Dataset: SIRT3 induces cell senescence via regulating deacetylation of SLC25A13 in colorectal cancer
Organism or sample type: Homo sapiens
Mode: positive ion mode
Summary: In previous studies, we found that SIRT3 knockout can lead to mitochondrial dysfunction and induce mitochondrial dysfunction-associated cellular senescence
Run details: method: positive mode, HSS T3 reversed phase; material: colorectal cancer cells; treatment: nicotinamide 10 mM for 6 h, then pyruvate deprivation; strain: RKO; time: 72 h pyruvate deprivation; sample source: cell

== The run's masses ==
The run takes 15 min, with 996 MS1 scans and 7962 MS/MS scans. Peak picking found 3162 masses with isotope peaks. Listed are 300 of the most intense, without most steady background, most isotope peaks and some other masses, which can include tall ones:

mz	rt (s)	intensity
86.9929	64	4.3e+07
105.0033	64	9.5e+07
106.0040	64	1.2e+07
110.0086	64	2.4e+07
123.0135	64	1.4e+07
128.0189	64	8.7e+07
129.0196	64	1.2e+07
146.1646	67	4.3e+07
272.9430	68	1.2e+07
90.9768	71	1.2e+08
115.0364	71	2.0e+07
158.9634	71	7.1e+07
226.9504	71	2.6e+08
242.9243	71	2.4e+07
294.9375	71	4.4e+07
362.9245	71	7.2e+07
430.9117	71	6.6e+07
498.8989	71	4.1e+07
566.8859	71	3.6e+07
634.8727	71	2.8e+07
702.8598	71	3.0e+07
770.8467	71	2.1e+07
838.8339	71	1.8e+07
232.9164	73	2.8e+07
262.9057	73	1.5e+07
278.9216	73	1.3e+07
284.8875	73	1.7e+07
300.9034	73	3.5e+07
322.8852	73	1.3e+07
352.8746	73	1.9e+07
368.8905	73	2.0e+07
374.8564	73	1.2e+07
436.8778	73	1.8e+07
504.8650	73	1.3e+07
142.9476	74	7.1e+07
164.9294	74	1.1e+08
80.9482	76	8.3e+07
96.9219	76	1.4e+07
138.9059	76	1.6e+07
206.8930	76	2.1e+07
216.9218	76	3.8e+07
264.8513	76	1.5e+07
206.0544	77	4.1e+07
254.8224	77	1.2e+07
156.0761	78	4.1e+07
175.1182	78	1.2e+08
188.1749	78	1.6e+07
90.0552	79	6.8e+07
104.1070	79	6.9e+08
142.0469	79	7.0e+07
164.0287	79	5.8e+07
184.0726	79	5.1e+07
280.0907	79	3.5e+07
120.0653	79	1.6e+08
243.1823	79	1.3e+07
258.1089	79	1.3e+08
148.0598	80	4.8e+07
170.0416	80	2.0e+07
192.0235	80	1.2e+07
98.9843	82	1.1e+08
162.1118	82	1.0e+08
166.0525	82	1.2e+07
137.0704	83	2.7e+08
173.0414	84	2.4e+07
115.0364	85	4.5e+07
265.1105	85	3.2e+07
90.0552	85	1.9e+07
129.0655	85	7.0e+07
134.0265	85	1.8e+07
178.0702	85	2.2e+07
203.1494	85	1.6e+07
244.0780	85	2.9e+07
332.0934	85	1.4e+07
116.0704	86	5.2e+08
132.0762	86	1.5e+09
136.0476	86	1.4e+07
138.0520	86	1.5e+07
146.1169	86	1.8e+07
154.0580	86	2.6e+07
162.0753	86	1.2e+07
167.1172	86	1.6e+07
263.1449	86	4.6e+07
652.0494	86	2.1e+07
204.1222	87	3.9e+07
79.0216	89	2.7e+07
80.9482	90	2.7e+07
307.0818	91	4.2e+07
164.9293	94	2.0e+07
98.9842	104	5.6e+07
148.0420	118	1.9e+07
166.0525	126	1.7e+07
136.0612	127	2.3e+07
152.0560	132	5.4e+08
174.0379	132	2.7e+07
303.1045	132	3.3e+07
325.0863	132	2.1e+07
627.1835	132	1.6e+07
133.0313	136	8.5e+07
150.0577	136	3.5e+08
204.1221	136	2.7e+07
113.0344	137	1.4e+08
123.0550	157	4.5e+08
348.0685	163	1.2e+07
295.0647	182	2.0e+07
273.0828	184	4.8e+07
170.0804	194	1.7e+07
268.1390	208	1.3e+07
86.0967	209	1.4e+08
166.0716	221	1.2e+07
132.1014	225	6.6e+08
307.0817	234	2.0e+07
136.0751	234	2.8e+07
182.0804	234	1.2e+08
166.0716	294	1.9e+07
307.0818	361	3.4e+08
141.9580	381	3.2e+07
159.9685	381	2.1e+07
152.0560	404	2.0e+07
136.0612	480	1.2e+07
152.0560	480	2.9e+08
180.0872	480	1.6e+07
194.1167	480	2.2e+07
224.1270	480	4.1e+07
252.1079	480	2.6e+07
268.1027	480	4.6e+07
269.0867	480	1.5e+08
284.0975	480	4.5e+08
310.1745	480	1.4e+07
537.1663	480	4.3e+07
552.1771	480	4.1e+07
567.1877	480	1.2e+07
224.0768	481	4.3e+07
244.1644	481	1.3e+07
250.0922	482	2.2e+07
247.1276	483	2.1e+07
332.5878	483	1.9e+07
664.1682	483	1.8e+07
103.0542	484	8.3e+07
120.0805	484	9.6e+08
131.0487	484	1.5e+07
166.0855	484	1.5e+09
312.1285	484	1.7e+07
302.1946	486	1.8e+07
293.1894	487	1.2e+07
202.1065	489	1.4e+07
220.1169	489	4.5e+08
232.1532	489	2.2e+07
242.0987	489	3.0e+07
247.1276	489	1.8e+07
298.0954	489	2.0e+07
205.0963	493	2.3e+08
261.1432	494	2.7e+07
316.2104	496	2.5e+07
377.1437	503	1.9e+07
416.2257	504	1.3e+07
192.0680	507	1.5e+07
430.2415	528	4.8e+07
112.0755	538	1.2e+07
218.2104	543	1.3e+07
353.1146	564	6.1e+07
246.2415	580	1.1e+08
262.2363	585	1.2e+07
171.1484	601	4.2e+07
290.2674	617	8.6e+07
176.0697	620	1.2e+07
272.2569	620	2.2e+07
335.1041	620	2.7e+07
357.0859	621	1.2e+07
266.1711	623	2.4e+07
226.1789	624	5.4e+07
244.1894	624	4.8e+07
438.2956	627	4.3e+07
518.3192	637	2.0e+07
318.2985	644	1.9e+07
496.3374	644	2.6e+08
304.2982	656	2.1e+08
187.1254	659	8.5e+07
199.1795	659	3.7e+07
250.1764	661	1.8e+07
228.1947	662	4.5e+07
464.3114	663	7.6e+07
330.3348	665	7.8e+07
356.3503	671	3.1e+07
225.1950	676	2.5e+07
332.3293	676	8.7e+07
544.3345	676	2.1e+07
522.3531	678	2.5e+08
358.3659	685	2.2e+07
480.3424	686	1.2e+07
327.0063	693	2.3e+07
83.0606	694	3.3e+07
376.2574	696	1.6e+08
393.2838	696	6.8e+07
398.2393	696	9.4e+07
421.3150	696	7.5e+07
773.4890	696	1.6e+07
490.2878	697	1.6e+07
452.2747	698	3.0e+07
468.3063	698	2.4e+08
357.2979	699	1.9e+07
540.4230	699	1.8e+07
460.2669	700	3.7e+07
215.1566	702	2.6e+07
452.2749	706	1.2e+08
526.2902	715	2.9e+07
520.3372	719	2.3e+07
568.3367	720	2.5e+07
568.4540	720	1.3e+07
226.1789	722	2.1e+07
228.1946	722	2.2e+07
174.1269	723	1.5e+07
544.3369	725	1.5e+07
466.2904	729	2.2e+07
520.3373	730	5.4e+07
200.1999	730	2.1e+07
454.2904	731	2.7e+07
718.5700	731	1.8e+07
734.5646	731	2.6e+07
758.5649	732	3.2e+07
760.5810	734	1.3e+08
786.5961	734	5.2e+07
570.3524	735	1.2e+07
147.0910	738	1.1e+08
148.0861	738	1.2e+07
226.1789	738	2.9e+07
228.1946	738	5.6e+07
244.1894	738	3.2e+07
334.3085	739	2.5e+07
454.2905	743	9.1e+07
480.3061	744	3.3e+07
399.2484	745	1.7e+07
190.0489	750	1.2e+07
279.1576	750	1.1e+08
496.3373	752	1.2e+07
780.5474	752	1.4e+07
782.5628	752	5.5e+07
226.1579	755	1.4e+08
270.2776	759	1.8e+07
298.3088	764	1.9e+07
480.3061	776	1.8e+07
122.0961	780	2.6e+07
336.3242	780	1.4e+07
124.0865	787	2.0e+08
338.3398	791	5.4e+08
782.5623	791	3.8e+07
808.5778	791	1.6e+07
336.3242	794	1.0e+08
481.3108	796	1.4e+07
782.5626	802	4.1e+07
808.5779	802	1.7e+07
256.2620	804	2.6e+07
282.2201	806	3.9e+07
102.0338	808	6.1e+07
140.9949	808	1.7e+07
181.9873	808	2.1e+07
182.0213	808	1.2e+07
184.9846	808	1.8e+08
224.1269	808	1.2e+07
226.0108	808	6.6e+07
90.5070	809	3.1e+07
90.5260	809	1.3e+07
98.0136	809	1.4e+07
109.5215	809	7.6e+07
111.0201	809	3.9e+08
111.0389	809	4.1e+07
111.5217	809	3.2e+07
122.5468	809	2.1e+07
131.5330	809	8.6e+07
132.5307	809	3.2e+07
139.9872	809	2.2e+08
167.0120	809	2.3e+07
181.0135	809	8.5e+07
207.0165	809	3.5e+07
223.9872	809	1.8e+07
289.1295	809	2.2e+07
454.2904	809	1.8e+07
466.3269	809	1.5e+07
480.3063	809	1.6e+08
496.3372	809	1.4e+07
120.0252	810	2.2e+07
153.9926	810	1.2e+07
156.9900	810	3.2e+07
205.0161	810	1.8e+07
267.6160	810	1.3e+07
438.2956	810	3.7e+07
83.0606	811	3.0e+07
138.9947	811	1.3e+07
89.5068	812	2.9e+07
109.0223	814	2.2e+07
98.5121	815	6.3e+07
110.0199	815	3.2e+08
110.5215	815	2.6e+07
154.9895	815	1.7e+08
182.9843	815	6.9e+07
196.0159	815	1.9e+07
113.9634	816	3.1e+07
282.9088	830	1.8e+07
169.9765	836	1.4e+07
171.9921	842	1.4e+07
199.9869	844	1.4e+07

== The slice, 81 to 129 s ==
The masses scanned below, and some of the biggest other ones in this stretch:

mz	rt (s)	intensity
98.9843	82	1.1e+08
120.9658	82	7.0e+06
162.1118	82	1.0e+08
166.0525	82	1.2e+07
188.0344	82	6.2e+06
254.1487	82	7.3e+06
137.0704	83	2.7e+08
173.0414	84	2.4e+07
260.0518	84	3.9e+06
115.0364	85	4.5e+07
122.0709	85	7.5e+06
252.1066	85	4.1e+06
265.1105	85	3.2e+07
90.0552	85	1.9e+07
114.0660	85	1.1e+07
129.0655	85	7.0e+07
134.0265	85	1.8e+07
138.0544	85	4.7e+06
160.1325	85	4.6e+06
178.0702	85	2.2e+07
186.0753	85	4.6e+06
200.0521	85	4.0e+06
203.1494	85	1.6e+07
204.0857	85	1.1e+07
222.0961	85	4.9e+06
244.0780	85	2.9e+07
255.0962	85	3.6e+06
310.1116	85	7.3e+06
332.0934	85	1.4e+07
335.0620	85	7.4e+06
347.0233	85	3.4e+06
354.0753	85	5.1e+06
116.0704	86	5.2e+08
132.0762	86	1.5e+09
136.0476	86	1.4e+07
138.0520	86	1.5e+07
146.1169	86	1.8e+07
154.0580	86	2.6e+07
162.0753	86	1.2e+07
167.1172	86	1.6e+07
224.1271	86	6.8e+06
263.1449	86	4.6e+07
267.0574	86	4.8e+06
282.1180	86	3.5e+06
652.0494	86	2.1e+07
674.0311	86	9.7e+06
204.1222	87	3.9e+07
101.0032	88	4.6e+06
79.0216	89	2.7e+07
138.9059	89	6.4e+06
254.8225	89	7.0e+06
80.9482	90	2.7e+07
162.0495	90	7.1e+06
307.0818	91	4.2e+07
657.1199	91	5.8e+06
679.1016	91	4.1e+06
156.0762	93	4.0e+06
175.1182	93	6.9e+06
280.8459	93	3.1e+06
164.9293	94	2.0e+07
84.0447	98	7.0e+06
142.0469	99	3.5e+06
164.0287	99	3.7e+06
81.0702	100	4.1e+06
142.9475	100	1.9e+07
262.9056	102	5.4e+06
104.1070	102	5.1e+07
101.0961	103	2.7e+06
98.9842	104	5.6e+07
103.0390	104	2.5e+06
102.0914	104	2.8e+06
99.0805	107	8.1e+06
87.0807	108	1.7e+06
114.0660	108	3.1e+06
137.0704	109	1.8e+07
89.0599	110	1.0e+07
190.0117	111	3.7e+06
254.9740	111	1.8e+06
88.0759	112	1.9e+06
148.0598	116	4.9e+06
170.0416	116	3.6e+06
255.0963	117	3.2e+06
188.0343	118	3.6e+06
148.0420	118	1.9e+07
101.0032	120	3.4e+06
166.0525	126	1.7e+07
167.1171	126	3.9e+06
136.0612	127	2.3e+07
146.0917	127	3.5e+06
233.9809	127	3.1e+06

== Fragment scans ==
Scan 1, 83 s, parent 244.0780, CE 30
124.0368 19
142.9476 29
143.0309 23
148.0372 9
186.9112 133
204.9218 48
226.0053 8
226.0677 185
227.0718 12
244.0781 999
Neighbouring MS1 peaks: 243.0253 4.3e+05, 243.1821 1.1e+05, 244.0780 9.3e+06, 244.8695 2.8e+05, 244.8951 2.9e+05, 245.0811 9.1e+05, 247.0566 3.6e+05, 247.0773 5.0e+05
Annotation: C8H15NNaO6+; most likely C8H15NO6 as [M+Na]+. No structure assigned. Likely class: Organooxygen compounds.
Annotated peaks: 244.0781 precursor | 226.0677 C8H13NNaO5+ loss of H2O | 143.0309 C4H8NaO4+ loss of C4H7NO2 | 124.0368 C4H7NNaO2+ loss of C4H8O4

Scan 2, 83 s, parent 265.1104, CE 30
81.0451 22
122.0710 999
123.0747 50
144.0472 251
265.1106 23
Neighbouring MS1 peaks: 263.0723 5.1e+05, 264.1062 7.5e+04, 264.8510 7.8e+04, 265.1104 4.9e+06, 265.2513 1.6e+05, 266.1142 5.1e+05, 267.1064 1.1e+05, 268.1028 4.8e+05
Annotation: Composition C12H17N4OS+; not identified further. Likely class: Diazines.
Annotated peaks: 265.1106 precursor | 144.0472 C6H10NOS+ loss of C6H7N3 | 122.0710 C6H8N3+ loss of C6H9NOS

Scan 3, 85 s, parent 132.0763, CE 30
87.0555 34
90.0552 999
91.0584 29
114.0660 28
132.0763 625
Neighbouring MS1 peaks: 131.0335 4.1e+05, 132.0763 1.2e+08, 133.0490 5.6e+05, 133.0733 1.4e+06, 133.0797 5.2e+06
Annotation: [M+H]+ of C4H9N3O2, probably Creatine, CN(CC(=O)O)C(=N)N. Likely class: Carboxylic acids and derivatives.
Annotated peaks: 132.0763 precursor | 90.0552 C3H8NO2+ loss of CH2N2
Candidates for C4H9N3O2 [M+H]+, with the chance of each: Creatine, CN(CC(=O)O)C(=N)N 0.86 | something else 0.14

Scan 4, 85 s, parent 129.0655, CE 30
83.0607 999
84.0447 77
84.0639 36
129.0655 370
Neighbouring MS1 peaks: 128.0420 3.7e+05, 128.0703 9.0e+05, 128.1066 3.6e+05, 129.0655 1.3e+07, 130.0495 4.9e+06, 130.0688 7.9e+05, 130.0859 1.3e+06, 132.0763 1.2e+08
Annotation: Composition C5H9N2O2+; not identified further. Likely class: Carboxylic acids and derivatives.
Annotated peaks: 129.0655 precursor | 84.0447 C4H6NO+ loss of CH3NO | 83.0607 C4H7N2+ loss of CH2O2

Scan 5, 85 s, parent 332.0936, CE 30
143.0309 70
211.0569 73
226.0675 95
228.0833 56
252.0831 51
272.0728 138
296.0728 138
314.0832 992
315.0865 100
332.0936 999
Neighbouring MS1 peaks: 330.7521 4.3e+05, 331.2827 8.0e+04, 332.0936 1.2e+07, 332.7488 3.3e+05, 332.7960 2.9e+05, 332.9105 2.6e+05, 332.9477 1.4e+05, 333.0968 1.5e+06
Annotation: Neutral formula C11H19NO9 ([M+Na]+); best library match N-acetylneuraminate, SMILES CC(=O)NC1C(O)CC(O)(C(=O)O)OC1C(O)C(O)CO. Compound class: Organic oxygen compounds / Organooxygen compounds.
Annotated peaks: 332.0936 precursor | 314.0832 C11H17NNaO8+ loss of H2O | 272.0728 C9H15NNaO7+ loss of C2H4O2 | 252.0831 C10H15NNaO5+ loss of CH4O4 | 228.0833 C8H15NNaO5+ loss of C3H4O4 | 226.0675 C8H13NNaO5+ loss of C3H6O4 | 211.0569 C8H12NaO5+ loss of C3H7NO4 | 143.0309 C4H8NaO4+ loss of C7H11NO5

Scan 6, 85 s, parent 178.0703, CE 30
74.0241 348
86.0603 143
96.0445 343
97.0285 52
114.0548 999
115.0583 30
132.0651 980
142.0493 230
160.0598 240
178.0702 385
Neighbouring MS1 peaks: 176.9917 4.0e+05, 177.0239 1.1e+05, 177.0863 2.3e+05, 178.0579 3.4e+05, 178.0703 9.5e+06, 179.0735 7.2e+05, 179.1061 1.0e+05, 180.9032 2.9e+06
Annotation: Composition C6H12NO5+; not identified further. Likely class: Carboxylic acids and derivatives.
Annotated peaks: 178.0702 precursor | 160.0598 C6H10NO4+ loss of H2O | 142.0493 C6H8NO3+ loss of 2 H2O | 132.0651 C5H10NO3+ loss of CH2O2 | 114.0548 C5H8NO2+ loss of CH2O2 + H2O | 97.0285 C5H5O2+ | 96.0445 C5H6NO+ | 86.0603 C4H8NO+ loss of C2H4O4 | 74.0241 C2H4NO2+ loss of C4H8O3

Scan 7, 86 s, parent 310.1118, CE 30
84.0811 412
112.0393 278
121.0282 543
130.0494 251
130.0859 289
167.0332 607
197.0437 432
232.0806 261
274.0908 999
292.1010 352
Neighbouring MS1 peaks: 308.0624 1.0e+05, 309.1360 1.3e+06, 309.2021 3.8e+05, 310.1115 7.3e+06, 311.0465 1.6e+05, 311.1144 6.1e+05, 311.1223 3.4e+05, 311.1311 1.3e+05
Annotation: Comes out with scan 5, and together they fit one molecule, C11H19NO9, as [M+Na]+ there and [M+H]+ here. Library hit: N-acetylneuraminate; C11H19NO9; [M+H]+; CC(=O)NC1C(O)CC(O)(C(=O)O)OC1C(O)C(O)CO. Ambiguous: Aceneuramic acid (CC(=O)NC(C(O)CC(=O)C(=O)O)C(O)C(O)C(O)CO) fits too. Belongs to Organooxygen compounds.
Annotated peaks: 232.0806 C9H14NO6+ loss of C2H6O3 | 197.0437 C9H9O5+ | 167.0332 C8H7O4+ | 130.0494 C5H8NO3+ loss of C6H12O6 | 121.0282 C7H5O2+ | 112.0393 C5H6NO2+ loss of C6H14O7

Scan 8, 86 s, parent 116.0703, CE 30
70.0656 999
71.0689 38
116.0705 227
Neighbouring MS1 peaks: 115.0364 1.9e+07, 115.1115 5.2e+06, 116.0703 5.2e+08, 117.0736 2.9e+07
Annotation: Likely Proline, O=C(O)C1CCCN1 or a close isomer (C5H9NO2, [M+H]+). Likely class: Carboxylic acids and derivatives.
Annotated peaks: 116.0705 precursor | 70.0656 C4H8N+ loss of CH2O2
Candidates for C5H9NO2 [M+H]+, with the chance of each: Proline, O=C(O)C1CCCN1 0.46 | something else 0.54

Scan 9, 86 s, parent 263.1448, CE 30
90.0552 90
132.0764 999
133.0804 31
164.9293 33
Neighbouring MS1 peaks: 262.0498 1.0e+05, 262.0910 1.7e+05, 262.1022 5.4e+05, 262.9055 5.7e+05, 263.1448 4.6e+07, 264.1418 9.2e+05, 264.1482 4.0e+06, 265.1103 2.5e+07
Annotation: Comes out with scan 3, and the two masses fit one molecule, C4H9N3O2, as [M+H]+ there and [2M+H]+ here. The ion is then C8H19N6O4+.
Annotated peaks: 132.0764 C4H10N3O2+ loss of C4H9N3O2 | 90.0552 C3H8NO2+ loss of C5H11N5O2

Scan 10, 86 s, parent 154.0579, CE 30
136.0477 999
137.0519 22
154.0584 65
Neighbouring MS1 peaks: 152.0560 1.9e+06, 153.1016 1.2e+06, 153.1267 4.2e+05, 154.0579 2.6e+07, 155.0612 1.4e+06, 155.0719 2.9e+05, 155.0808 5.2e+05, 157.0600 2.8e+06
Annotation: Elutes with scan 3, and together they fit one molecule, C4H9N3O2, as [M+H]+ there and [M+Na]+ here. [M+Na]+ of C4H9N3O2, probably Creatine, CN(CC(=O)O)C(=N)N. Likely class: Carboxylic acids and derivatives.
Annotated peaks: 154.0584 precursor | 136.0477 C4H7N3NaO+ loss of H2O
Candidates for C4H9N3O2 [M+Na]+, with the chance of each: Creatine, CN(CC(=O)O)C(=N)N 0.78 | 2-carbamimidamidopropanoic acid, CC(NC(=N)N)C(=O)O 0.05 | something else 0.17

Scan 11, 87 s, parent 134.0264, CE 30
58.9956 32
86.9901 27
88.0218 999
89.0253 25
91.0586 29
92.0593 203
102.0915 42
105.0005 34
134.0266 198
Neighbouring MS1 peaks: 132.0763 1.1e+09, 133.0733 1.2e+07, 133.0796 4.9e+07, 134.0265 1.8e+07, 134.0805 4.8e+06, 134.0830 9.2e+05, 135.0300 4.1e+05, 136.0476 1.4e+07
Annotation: [M+H]+ of C4H7NO2S, probably Thiazolidine-4-carboxylic acid, O=C(O)C1CSCN1. Likely class: Carboxylic acids and derivatives.
Annotated peaks: 134.0266 precursor | 88.0218 C3H6NS+ loss of CH2O2
Candidates for C4H7NO2S [M+H]+, with the chance of each: Thiazolidine-4-carboxylic acid, O=C(O)C1CSCN1 0.82 | something else 0.18

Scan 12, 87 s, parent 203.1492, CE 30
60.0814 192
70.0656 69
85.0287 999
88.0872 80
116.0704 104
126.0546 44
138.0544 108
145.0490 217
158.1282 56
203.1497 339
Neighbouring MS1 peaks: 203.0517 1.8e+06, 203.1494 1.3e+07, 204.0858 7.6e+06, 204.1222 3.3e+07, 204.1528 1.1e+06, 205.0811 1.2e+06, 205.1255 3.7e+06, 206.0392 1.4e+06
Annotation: C8H19N4O2+; most likely C8H18N4O2 as [M+H]+. No structure assigned. Likely class: Carboxylic acids and derivatives.
Annotated peaks: 203.1497 precursor | 158.1282 C7H16N3O+ loss of CH3NO | 116.0704 C5H10NO2+ loss of C3H9N3 | 88.0872 C3H10N3+ loss of C5H9NO2 | 85.0287 C4H5O2+ loss of C4H14N4 | 70.0656 C4H8N+ loss of C4H11N3O2 | 60.0814 C3H10N+ loss of C5H9N3O2
Candidates for C8H18N4O2 [M+H]+, with the chance of each: Symmetric dimethylarginine, CN=C(NC)NCCCC(N)C(=O)O 0.21 | something else 0.79

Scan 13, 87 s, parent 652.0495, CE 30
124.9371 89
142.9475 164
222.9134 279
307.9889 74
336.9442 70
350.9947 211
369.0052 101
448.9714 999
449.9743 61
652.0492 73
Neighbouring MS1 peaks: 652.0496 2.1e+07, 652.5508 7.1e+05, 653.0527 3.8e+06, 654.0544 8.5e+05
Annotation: Likely inorganic or metal-containing ion.

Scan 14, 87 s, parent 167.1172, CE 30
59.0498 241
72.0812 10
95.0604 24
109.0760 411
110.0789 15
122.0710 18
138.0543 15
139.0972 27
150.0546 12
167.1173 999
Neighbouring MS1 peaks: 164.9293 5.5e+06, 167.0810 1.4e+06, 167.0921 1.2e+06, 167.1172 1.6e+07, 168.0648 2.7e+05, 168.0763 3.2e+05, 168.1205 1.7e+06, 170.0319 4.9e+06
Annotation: C9H15N2O+; most likely C9H14N2O as [M+H]+. No structure assigned.
Annotated peaks: 167.1173 precursor | 109.0760 C6H9N2+ loss of C3H6O | 95.0604 C5H7N2+ loss of C4H8O | 59.0498 C3H7O+ loss of C6H8N2
Candidates for C9H14N2O [M+H]+, with the chance of each: CCC(C)c1nccnc1OC 0.32 | CCC(O)c1ncc(C)nc1C (in silico) 0.03 | CCC(O)c1nc(C)cnc1C (in silico) 0.03 | something else 0.62

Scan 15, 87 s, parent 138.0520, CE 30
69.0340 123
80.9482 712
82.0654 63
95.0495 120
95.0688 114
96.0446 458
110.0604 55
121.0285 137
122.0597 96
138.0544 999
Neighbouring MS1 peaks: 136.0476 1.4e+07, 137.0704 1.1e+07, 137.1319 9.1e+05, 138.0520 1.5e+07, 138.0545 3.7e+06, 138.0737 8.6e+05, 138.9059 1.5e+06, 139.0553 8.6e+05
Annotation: Appears at about the same time as scan 8, and the two masses fit one molecule, C5H9NO2, as [M+H]+ there and [M+Na]+ here. From this scan alone: Small ions: 96.0446 C5H6NO+, 82.0654 C5H8N+.

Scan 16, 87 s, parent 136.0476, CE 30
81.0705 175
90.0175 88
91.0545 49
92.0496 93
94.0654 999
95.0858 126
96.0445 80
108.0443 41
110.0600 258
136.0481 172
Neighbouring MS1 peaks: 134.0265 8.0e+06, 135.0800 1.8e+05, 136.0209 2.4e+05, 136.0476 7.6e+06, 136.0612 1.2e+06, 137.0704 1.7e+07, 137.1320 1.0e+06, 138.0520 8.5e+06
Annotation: Ion formula probably C4H7N3NaO+. Another ion of the same compound would help confirm this.

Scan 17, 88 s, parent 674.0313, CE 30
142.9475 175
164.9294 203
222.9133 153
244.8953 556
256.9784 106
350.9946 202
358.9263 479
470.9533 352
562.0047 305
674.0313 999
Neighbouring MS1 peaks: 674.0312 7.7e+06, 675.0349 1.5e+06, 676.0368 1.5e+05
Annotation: Likely inorganic or metal-containing ion.

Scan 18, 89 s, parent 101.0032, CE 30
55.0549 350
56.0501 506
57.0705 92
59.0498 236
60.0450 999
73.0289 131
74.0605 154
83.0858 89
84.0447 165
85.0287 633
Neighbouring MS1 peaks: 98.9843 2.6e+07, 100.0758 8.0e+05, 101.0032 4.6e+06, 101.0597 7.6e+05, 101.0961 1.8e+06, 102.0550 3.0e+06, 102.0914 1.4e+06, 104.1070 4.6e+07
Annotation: Unassigned.

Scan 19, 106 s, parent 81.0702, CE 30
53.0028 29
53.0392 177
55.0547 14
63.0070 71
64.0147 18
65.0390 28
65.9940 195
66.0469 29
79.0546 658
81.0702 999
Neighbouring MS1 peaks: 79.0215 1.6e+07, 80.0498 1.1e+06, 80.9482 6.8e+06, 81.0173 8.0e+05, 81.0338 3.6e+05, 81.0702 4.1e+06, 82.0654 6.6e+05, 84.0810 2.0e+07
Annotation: Small ions: 79.0546 C6H7+. The spectrum may be mixed.

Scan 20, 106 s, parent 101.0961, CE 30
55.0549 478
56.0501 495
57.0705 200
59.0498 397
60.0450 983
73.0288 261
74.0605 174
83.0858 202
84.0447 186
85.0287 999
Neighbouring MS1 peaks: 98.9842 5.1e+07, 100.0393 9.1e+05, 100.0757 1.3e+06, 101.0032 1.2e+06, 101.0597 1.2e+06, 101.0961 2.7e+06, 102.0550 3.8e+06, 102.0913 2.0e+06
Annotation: Composition C6H13O+; not identified further. Much of the strong signal is not assigned to this ion. The spectrum may be mixed.

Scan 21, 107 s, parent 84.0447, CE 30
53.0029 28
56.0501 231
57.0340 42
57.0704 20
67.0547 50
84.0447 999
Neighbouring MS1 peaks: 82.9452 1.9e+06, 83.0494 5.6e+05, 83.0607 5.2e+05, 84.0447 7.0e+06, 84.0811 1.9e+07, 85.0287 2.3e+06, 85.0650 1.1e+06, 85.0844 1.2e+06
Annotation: C4H6NO+; most likely C4H5NO as [M+H]+. No structure assigned. The spectrum may be mixed.
Annotated peaks: 84.0447 precursor | 57.0340 C3H5O+ loss of HCN | 56.0501 C3H6N+ loss of CO | 53.0029 C3HO+ loss of CH5N

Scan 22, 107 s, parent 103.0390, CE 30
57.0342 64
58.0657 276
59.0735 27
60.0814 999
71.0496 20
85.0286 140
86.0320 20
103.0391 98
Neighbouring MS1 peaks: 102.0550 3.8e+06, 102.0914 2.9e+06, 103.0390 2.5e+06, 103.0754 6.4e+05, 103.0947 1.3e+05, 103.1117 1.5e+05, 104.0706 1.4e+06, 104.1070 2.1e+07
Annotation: Mass differences fit H2O to 85.0286. Small ions: 85.0286 C4H5O2+.

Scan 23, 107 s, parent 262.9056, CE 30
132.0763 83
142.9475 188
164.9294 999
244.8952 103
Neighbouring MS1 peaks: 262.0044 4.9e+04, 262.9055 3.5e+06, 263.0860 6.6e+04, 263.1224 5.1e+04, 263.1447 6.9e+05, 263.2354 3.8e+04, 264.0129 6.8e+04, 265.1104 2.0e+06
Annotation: Likely inorganic or metal-containing ion.

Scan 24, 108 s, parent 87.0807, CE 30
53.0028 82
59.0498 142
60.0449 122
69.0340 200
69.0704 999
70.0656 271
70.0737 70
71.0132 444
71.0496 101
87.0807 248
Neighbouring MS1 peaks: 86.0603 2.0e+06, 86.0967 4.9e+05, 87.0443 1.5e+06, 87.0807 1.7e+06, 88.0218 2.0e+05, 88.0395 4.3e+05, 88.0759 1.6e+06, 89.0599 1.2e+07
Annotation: Mass differences fit H2O to 69.0704. Small ions: 71.0496 C4H7O+, 69.0704 C5H9+. The spectrum may be mixed.

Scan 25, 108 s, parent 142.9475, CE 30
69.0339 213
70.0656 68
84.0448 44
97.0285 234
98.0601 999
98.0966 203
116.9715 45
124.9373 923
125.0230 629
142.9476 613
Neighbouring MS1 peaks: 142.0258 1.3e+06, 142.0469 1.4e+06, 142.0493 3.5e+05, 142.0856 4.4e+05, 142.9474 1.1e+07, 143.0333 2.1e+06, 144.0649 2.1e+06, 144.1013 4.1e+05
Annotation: Mass differences fit H2O to 124.9373.

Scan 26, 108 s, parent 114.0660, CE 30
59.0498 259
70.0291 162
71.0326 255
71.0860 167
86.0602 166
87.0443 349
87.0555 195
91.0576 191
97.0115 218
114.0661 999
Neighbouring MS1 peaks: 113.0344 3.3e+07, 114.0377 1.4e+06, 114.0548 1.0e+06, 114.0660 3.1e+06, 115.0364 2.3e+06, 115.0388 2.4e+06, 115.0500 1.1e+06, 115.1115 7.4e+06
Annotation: Ion formula probably C4H8N3O+. The spectrum may be mixed.

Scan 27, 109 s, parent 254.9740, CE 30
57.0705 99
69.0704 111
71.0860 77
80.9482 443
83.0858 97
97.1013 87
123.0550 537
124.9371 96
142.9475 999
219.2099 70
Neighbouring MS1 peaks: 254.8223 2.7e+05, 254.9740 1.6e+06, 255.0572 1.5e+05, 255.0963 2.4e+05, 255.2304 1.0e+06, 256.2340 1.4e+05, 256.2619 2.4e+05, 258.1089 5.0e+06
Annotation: Unassigned. The spectrum may be mixed.

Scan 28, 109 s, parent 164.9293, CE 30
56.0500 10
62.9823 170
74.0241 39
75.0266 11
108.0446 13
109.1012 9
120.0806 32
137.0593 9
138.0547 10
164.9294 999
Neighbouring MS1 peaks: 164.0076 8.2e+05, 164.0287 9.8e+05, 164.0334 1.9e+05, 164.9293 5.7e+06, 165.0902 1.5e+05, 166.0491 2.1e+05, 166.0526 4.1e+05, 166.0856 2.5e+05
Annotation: Not annotated.

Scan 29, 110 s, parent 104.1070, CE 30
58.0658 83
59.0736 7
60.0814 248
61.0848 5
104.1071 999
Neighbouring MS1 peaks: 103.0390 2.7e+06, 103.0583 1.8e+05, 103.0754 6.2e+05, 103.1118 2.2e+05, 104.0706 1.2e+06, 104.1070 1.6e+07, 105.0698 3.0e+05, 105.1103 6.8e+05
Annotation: [M]+ of C5H14NO; best candidate, uncertain: Choline, C[N+](C)(C)CCO. Likely class: Organonitrogen compounds.
Annotated peaks: 104.1071 precursor | 60.0814 C3H10N+ loss of C2H4O | 58.0658 C3H8N+ loss of C2H6O
Candidates for C5H14NO [M]+, with the chance of each: Choline, C[N+](C)(C)CCO 0.69 | something else 0.31

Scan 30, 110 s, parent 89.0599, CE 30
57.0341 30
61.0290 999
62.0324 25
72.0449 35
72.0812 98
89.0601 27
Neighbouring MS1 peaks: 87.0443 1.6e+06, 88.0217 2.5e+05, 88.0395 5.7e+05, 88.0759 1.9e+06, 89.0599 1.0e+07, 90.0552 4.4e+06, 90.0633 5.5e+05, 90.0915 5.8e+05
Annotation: C4H9O2+; most likely C4H8O2 as [M+H]+. No structure assigned.
Annotated peaks: 89.0601 precursor | 61.0290 C2H5O2+ loss of C2H4
Candidates for C4H8O2 [M+H]+, with the chance of each: Ethyl acetate, CCOC(C)=O 0.41 | 2-methoxy-3-methyloxirane, COC1OC1C 0.05 | 2-methyloxetan-2-ol, CC1(O)CCO1 0.04 | something else 0.50

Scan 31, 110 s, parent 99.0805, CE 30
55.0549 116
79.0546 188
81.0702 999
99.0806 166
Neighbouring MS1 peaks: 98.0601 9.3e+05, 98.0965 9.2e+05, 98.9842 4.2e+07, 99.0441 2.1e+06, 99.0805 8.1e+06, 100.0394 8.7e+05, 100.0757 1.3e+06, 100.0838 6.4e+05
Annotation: C6H11O+; most likely C6H10O as [M+H]+. No structure assigned. The spectrum may be mixed.
Annotated peaks: 99.0806 precursor | 81.0702 C6H9+ loss of H2O | 55.0549 C4H7+ loss of C2H4O
Candidates for C6H10O [M+H]+, with the chance of each: Cyclohexanone, O=C1CCCCC1 0.25 | 3-methylcyclopentanone, CC1CCC(=O)C1 0.08 | 4-hexen-3-one, CC=CC(=O)CC 0.07 | something else 0.60

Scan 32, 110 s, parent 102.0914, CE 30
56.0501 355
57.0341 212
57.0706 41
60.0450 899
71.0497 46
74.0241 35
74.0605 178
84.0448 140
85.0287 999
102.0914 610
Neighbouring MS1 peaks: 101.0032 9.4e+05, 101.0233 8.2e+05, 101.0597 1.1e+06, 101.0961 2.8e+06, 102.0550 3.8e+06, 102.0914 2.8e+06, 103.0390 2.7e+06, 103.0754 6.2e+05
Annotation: Composition C5H12NO+; not identified further. The spectrum may be mixed.
Annotated peaks: 102.0914 precursor | 74.0605 C3H8NO+ loss of C2H4 | 71.0497 C4H7O+ loss of CH5N | 60.0450 C2H6NO+ loss of C3H6 | 57.0706 C4H9+ loss of CH3NO | 57.0341 C3H5O+ loss of C2H7N | 56.0501 C3H6N+ loss of C2H6O

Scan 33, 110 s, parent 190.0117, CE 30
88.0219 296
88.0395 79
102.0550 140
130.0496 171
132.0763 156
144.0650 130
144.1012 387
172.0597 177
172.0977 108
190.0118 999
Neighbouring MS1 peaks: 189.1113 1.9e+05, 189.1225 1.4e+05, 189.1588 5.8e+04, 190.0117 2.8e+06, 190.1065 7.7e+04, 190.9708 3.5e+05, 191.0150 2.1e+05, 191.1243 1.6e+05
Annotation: Composition C5H5KN5O+; not identified further. Another ion of the same compound would help confirm this.

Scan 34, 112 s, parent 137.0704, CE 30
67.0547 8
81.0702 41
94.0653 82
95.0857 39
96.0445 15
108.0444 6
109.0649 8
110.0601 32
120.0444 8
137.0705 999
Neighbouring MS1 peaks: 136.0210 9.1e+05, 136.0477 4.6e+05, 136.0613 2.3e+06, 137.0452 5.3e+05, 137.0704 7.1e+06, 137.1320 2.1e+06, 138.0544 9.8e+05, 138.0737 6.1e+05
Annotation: [M]+ of C7H9N2O, probably 1-Methylnicotinamide, C[n+]1cccc(C(N)=O)c1. Likely class: Pyridines and derivatives.
Annotated peaks: 137.0705 precursor | 120.0444 C7H6NO+ loss of NH3 | 110.0601 C6H8NO+ loss of HCN | 108.0444 C6H6NO+ loss of CH3N | 96.0445 C5H6NO+ loss of C2H3N | 94.0653 C6H8N+ loss of HNCO | 81.0702 C6H9+ loss of CN2O | 67.0547 C5H7+ loss of C2H2N2O
Candidates for C7H9N2O [M]+, with the chance of each: 1-Methylnicotinamide, C[n+]1cccc(C(N)=O)c1 0.87 | something else 0.13

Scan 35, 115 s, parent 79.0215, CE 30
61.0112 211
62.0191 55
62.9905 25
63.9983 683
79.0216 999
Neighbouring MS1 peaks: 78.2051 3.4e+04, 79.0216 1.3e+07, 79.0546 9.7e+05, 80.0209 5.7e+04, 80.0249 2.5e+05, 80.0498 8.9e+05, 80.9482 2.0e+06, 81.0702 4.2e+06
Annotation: Ion formula probably C2H7OS+.
Annotated peaks: 79.0216 precursor | 61.0112 C2H5S+ loss of H2O
Candidates for C2H6OS [M+H]+, with the chance of each: Dimethyl sulfoxide, C[S+](C)[O-] 0.41 | 2-Mercaptoethanol, OCCS 0.04 | something else 0.55

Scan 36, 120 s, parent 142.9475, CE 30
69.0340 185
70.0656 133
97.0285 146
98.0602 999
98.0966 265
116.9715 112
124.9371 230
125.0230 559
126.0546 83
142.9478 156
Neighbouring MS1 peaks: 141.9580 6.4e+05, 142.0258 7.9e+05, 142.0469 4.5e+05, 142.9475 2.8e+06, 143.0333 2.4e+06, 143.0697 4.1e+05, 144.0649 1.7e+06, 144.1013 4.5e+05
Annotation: No annotation. The spectrum may be mixed.

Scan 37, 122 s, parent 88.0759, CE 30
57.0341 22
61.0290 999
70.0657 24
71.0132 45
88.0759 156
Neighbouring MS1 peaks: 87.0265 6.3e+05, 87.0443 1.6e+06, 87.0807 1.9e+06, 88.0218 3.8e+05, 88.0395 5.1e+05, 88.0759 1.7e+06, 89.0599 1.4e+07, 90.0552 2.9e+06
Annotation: Ion formula probably C4H10NO+. Much of the strong signal is not assigned to this ion.

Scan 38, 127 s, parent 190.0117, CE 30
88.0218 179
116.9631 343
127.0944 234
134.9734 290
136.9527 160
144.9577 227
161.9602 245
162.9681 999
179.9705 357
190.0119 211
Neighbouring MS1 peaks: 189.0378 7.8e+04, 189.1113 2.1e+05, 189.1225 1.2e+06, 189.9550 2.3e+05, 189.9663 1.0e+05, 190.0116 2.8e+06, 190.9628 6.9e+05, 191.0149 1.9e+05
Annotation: Composition C5H5KN5O+; not identified further. Another ion of the same compound would help confirm this. Much of the strong signal is not assigned to this ion.

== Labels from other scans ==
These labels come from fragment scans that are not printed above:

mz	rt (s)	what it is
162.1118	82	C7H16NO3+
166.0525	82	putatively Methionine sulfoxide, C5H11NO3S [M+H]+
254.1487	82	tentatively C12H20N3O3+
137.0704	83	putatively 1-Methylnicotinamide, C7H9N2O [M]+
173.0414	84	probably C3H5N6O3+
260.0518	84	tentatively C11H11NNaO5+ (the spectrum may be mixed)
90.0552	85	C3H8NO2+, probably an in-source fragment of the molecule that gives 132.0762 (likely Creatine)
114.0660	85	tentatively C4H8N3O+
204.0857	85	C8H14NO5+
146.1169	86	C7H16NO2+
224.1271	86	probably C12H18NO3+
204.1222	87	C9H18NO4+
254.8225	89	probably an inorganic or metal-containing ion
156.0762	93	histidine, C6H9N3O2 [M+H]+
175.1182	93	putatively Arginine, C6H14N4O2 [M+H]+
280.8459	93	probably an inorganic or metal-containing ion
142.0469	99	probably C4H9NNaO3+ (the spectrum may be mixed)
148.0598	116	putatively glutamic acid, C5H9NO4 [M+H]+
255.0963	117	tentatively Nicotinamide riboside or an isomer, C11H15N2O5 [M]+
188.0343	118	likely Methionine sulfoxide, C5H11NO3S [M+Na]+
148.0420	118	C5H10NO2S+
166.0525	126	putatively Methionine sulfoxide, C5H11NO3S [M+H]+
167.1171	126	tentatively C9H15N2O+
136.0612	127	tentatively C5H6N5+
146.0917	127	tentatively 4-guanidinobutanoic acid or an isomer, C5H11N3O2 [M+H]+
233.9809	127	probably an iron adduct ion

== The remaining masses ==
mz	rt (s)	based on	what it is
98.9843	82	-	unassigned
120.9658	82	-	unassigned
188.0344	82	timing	probably [M+Na]+ of the molecule that gives 166.0525 (putatively Methionine sulfoxide)
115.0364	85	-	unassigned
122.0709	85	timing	probably an in-source fragment of the molecule that gives 265.1105 (C12H17N4OS+)
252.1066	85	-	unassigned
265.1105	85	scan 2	C12H17N4OS+
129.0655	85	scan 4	C5H9N2O2+
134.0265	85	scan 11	likely Thiazolidine-4-carboxylic acid, C4H7NO2S [M+H]+
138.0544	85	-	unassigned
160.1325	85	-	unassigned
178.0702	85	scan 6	C6H12NO5+
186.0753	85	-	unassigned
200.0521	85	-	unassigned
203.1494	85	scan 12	probably C8H18N4O2 [M+H]+
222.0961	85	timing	probably [M+H]+ of the molecule that gives 244.0780 (C8H15NO6)
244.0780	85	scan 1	probably C8H15NO6 [M+Na]+
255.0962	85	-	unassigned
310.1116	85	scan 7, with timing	probably [M+H]+ of the molecule that gives 332.0934 (putatively N-acetylneuraminate)
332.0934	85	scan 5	putatively N-acetylneuraminate, C11H19NO9 [M+Na]+
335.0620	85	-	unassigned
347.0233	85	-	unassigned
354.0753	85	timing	probably [M+2Na-H]+ of the molecule that gives 332.0934 (putatively N-acetylneuraminate)
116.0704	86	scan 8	likely Proline or an isomer, C5H9NO2 [M+H]+
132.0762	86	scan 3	likely Creatine, C4H9N3O2 [M+H]+
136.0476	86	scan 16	tentatively C4H7N3NaO+
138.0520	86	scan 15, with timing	probably [M+Na]+ of the molecule that gives 116.0704 (likely Proline or an isomer)
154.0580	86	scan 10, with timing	probably [M+Na]+ of the molecule that gives 132.0762 (likely Creatine)
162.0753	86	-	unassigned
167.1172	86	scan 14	probably C9H14N2O [M+H]+
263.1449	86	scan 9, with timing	probably [2M+H]+ of the molecule that gives 132.0762 (likely Creatine)
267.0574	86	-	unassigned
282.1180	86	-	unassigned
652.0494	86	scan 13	probably an inorganic or metal-containing ion
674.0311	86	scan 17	probably an inorganic or metal-containing ion
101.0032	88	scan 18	unassigned
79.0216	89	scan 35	tentatively C2H7OS+
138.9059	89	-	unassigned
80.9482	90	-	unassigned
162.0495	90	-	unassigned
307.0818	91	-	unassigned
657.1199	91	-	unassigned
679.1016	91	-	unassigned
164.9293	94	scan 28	unassigned
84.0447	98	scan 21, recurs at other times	probably C4H5NO [M+H]+ (the spectrum may be mixed) (perhaps background, or a peak's tail)
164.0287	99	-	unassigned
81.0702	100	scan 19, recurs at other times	unassigned (perhaps background, or a peak's tail)
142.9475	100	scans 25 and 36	unassigned
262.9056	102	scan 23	probably an inorganic or metal-containing ion
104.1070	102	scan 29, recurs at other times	tentatively Choline, C5H14NO [M]+ (perhaps background, or a peak's tail)
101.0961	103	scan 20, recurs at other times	probably C6H13O+ (the spectrum may be mixed) (perhaps background, or a peak's tail)
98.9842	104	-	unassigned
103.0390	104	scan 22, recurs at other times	unassigned (perhaps background, or a peak's tail)
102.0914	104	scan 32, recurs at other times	C5H12NO+ (the spectrum may be mixed) (perhaps background, or a peak's tail)
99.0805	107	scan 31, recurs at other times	probably C6H10O [M+H]+ (the spectrum may be mixed) (perhaps background, or a peak's tail)
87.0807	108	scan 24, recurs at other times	unassigned (perhaps background, or a peak's tail)
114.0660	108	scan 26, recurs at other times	tentatively C4H8N3O+ (the spectrum may be mixed) (perhaps background, or a peak's tail)
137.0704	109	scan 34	likely 1-Methylnicotinamide, C7H9N2O [M]+
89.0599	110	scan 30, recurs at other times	probably C4H8O2 [M+H]+ (perhaps background, or a peak's tail)
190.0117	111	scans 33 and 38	probably C5H5KN5O+
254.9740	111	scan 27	unassigned
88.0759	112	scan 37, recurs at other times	tentatively C4H10NO+ (the spectrum may be mixed) (perhaps background, or a peak's tail)
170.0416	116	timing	probably [M+Na]+ of the molecule that gives 148.0598 (putatively glutamic acid)
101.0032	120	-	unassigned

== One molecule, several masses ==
- At 82 s, 2 masses probably come from one molecule, putatively Methionine sulfoxide (C5H11NO3S): 166.0525 [M+H]+ and 188.0344 [M+Na]+.
- At 85 s, 3 masses probably come from one molecule, putatively N-acetylneuraminate (C11H19NO9): 332.0934 [M+Na]+, 310.1116 [M+H]+ and 354.0753 [M+2Na-H]+.
- At 85 s, 2 masses probably come from one molecule, C8H15NO6: 244.0780 [M+Na]+ and 222.0961 [M+H]+.
- At 86 s, 4 masses probably come from one molecule, likely Creatine (C4H9N3O2): 132.0762 [M+H]+, 154.0580 [M+Na]+, 263.1449 [2M+H]+ and 90.0552 fragment.
- At 86 s, 2 masses probably come from one molecule, likely Proline or an isomer (C5H9NO2): 116.0704 [M+H]+ and 138.0520 [M+Na]+.
- At 116 s, 2 masses probably come from one molecule, putatively glutamic acid (C5H9NO4): 148.0598 [M+H]+ and 170.0416 [M+Na]+.